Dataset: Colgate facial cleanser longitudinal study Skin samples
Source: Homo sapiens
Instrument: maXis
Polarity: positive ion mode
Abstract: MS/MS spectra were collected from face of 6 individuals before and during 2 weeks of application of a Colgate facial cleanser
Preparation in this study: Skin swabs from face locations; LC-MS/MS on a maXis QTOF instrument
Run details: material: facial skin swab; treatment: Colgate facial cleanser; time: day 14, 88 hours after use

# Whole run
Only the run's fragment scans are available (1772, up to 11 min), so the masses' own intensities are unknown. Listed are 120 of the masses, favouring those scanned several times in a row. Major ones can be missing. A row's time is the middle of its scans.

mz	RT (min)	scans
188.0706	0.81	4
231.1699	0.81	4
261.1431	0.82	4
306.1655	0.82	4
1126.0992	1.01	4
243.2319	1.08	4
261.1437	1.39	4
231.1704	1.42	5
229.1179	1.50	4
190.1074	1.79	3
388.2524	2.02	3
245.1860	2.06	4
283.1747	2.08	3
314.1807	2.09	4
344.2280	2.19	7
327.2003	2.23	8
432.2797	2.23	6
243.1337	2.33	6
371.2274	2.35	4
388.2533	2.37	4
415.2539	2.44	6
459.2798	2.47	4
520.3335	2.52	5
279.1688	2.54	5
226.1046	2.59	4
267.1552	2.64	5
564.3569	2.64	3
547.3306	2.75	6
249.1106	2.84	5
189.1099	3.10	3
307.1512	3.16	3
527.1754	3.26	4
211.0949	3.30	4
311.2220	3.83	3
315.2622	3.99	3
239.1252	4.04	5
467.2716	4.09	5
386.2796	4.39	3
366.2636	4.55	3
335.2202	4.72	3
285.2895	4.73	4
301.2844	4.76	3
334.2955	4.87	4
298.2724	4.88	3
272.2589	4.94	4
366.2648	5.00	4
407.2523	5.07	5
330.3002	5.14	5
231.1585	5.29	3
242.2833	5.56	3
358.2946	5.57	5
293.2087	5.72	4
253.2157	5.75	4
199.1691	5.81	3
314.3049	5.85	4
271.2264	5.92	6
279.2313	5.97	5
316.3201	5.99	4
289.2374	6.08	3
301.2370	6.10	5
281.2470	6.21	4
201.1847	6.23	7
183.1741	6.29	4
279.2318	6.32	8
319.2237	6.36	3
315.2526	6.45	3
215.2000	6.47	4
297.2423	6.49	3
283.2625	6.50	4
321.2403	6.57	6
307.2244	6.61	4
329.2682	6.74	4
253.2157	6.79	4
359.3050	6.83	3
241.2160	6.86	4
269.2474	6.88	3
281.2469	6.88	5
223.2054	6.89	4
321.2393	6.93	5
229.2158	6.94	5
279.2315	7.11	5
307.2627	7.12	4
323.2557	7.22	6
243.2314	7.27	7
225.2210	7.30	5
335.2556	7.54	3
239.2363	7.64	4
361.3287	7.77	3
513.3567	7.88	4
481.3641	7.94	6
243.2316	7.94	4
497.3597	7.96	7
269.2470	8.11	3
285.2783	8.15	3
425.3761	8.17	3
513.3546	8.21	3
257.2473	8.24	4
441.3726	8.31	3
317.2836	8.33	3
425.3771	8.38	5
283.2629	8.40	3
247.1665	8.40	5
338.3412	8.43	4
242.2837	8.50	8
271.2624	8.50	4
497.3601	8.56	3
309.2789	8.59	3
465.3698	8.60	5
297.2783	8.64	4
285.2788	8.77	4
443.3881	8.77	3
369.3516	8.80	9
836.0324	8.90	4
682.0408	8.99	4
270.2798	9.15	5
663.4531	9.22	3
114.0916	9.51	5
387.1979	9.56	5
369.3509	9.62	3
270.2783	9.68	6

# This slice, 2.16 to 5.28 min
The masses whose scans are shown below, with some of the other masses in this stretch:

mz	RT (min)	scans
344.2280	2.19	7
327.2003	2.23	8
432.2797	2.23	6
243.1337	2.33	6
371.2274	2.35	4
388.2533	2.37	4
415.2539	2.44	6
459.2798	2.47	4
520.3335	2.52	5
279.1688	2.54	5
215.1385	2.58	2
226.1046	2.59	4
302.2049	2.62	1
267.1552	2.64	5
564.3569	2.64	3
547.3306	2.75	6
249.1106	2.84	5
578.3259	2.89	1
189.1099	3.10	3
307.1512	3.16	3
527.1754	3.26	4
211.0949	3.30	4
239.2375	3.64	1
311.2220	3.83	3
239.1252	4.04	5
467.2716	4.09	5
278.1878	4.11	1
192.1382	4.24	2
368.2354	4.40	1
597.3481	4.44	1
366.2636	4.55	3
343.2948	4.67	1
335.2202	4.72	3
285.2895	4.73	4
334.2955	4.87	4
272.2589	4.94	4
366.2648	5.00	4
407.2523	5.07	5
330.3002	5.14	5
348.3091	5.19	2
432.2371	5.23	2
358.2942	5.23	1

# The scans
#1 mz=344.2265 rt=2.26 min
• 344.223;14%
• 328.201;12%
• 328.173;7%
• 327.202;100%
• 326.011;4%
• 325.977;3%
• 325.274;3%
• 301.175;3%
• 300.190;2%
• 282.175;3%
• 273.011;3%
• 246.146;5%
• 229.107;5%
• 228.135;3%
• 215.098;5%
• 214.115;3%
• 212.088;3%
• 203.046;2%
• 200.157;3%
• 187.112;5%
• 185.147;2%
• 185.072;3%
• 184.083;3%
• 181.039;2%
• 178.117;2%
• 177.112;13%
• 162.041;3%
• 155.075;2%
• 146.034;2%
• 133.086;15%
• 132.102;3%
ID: heptaethylene glycol, OCCOCCOCCOCCOCCOCCOCCO; C14H30O8, [M+NH4]+. No standard was run. Confidence 0.90.
Peaks:
  133.086 C6H13O3+
  177.112 C8H17O4+
  187.112 C13H15O+
  327.202 C14H31O8+ (loss of NH3)
Possible structures for C14H30O8 [M+NH4]+ (probability):
  heptaethylene glycol, OCCOCCOCCOCCOCCOCCOCCO: 0.90
  other: 0.10

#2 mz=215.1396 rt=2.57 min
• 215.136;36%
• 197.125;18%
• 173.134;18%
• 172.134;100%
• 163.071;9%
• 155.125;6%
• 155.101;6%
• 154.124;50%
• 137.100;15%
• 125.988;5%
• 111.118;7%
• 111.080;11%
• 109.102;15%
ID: Likely formula C10H18N2O3 ([M+H]+, ion C10H19N2O3+). Confidence 0.97.
Peaks:
  109.102 C8H13+
  111.080 C7H11O+
  154.124 C9H16NO+ (loss of CH3NO2)
  172.134 C9H18NO2+ (loss of HNCO)
  215.136 precursor
Possible structures for C10H18N2O3 [M+H]+ (probability):
  Dethiobiotin, CC1NC(=O)NC1CCCCCC(=O)O: 0.38
  2-[1-[(carbamoylamino)methyl]cyclohexyl]acetic acid, NC(=O)NCC1(CC(=O)O)CCCCC1: 0.16
  other: 0.46

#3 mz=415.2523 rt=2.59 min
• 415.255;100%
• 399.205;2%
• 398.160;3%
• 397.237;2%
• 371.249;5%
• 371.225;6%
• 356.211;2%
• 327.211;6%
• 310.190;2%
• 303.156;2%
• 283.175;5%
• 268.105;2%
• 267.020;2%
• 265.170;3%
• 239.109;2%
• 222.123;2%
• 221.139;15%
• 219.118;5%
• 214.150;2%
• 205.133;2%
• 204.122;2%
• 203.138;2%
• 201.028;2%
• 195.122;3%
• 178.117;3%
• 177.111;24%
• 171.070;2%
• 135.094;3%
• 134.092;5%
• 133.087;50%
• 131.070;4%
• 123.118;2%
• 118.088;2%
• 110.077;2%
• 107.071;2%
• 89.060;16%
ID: C18H38O10, [M+H]+: Nonaethylene glycol or an isomer (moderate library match). OCCOCCOCCOCCOCCOCCOCCOCCOCCO.
Peaks:
  89.060 C4H9O2+
  107.071 C4H11O3+
  131.070 C6H11O3+
  133.087 C6H13O3+
  177.111 C8H17O4+
  195.122 C8H19O5+
  221.139 C10H21O5+
  283.175 C12H27O7+
  371.225 C16H35O9+ (loss of C2H4O)
  415.255 precursor

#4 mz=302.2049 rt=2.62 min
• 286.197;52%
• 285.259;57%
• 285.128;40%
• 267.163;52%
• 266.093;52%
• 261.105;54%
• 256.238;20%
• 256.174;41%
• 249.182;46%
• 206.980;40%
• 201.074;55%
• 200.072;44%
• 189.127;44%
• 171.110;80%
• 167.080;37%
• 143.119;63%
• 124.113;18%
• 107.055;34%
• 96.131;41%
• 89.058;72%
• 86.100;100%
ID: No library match. No confident formula. By mass alone: 89.058 C4H9O2+.

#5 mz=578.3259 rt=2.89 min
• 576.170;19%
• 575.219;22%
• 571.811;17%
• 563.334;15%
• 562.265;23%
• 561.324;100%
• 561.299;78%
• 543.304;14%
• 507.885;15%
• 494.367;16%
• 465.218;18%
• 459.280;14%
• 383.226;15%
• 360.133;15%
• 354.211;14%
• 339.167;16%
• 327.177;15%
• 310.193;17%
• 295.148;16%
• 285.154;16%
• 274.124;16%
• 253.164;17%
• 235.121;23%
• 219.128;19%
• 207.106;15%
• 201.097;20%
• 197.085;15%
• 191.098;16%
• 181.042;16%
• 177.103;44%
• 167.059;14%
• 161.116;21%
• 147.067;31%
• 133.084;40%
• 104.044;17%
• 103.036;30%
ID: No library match. Formula candidates: C30H48N3O6S+, score 0.13. Mass differences fit NH3 to 561.299.

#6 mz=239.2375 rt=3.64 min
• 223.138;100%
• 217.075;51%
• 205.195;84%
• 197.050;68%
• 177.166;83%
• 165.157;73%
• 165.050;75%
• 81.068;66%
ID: Tentative composition C16H31O+. A better scan would help confirm this.

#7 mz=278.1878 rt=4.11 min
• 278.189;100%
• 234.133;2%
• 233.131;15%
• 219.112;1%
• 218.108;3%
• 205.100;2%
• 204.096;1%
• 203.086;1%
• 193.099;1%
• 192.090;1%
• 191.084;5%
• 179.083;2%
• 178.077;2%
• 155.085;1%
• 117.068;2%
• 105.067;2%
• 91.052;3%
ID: Ion formula C20H24N+; adduct and structure open. Confidence 1.00.
Peaks:
  155.085 C12H11+
  191.084 C15H11+ (loss of C5H13N)
  193.099 C15H13+ (loss of C5H11N)
  205.100 C16H13+ (loss of C4H11N)
  233.131 C18H17+ (loss of C2H7N)
  278.189 precursor

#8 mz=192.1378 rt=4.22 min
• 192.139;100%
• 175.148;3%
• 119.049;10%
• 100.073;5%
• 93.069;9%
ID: Ion formula C12H18NO+; adduct and structure open. Confidence 0.99.
Peaks:
  93.069 C7H9+ (loss of C5H9NO)
  119.049 C8H7O+ (loss of C4H11N)
  192.139 precursor

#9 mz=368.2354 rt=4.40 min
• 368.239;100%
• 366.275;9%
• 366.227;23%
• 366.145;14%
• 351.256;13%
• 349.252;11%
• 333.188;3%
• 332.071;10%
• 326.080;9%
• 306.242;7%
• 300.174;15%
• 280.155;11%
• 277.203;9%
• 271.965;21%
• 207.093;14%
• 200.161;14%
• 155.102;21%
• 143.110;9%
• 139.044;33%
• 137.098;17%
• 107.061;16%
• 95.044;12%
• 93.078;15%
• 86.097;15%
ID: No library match. No confident formula. Mass differences fit C5H8 to 300.174. By mass alone: 86.097 C5H12N+.

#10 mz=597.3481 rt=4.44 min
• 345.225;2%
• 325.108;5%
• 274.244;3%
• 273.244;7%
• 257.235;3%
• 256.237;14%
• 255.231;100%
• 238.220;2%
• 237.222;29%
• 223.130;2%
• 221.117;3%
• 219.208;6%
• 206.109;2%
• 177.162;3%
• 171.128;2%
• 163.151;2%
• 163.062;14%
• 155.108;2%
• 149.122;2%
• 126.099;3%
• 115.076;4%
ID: Likely formula C28H52O13 ([M+H]+, ion C28H53O13+). Confidence 0.95.
Peaks:
  237.222 C16H29O+
  255.231 C16H31O2+
  273.244 C16H33O3+
  325.108 C19H17O5+

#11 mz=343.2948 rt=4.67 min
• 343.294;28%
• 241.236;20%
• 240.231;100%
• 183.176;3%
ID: Ion formula C19H39N2O3+; adduct and structure open. Confidence 1.00.
Peaks:
  240.231 C15H30NO+
  343.294 precursor

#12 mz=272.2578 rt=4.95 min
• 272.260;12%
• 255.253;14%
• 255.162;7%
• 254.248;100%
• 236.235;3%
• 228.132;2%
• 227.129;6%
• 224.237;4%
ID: Likely formula C16H33NO2 ([M+H]+, ion C16H34NO2+). Confidence 0.99.
Peaks:
  224.237 C15H30N+ (loss of CH4O2)
  254.248 C16H32NO+ (loss of H2O)
  272.260 precursor

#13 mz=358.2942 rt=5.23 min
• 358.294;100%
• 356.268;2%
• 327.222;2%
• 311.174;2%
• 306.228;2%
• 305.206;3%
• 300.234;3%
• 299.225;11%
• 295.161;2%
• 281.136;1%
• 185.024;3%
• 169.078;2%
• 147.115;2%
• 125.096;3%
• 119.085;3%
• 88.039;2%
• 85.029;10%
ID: Tentative composition C20H40NO4+.

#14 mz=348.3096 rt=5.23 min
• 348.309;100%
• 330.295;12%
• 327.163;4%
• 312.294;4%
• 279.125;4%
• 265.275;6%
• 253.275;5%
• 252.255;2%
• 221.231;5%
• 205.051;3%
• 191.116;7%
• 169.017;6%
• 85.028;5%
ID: Tentative composition C19H42NO4+. Another ion of the same compound would help confirm this.

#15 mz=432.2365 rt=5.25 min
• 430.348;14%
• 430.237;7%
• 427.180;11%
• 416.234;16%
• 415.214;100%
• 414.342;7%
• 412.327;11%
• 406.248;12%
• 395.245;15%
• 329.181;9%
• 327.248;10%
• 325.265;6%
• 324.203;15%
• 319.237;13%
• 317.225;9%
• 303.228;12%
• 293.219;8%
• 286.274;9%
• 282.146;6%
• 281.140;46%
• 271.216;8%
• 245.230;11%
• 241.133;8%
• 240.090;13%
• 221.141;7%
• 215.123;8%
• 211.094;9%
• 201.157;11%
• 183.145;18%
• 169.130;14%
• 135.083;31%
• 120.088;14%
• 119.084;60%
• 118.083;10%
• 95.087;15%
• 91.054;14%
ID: Ion formula C24H34NO6+; adduct and structure open. A better scan would help confirm this.

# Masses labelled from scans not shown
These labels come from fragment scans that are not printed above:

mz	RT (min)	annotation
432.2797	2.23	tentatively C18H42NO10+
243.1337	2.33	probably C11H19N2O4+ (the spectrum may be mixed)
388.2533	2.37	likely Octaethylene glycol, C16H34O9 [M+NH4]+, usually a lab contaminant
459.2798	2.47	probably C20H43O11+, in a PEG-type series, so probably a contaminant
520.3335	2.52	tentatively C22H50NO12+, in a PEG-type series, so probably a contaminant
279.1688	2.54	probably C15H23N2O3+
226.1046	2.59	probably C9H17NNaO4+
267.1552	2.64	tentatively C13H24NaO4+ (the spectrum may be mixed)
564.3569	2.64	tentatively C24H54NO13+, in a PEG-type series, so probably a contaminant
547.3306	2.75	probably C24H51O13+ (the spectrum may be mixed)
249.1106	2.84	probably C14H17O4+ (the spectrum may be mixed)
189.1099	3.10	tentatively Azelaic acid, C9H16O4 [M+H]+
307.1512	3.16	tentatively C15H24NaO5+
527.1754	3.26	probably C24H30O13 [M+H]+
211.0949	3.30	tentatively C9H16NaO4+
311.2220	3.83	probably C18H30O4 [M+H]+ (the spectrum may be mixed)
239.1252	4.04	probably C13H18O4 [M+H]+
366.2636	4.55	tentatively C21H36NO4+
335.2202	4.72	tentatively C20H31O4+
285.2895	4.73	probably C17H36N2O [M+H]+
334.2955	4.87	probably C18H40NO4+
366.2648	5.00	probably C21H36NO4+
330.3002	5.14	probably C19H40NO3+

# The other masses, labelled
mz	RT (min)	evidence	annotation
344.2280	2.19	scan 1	heptaethylene glycol, C14H30O8 [M+NH4]+, usually a lab contaminant
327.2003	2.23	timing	probably [M+H]+ of the molecule that gives 344.2280 (heptaethylene glycol), usually a lab contaminant
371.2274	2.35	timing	probably [M+H]+ of the molecule that gives 388.2533 (likely Octaethylene glycol), usually a lab contaminant
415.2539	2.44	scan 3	tentatively Nonaethylene glycol or an isomer, C18H38O10 [M+H]+, usually a lab contaminant
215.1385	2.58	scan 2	probably C10H18N2O3 [M+H]+
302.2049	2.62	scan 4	no label
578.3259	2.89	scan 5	no label
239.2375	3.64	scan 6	tentatively C16H31O+
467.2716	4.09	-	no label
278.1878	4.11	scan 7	C20H24N+
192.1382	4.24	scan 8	C12H18NO+
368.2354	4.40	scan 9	no label
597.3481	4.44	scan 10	probably C28H52O13 [M+H]+
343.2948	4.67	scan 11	C19H39N2O3+
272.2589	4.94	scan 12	probably C16H33NO2 [M+H]+
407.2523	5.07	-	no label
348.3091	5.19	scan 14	tentatively C19H42NO4+
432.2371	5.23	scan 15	probably C24H34NO6+
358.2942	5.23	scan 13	tentatively C20H40NO4+

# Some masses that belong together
- At 2.19 min, 2 masses probably come from one molecule, heptaethylene glycol (C14H30O8), usually a lab contaminant: 344.2280 [M+NH4]+ and 327.2003 [M+H]+.
- At 2.37 min, 2 masses probably come from one molecule, likely Octaethylene glycol (C16H34O9), usually a lab contaminant: 388.2533 [M+NH4]+ and 371.2274 [M+H]+.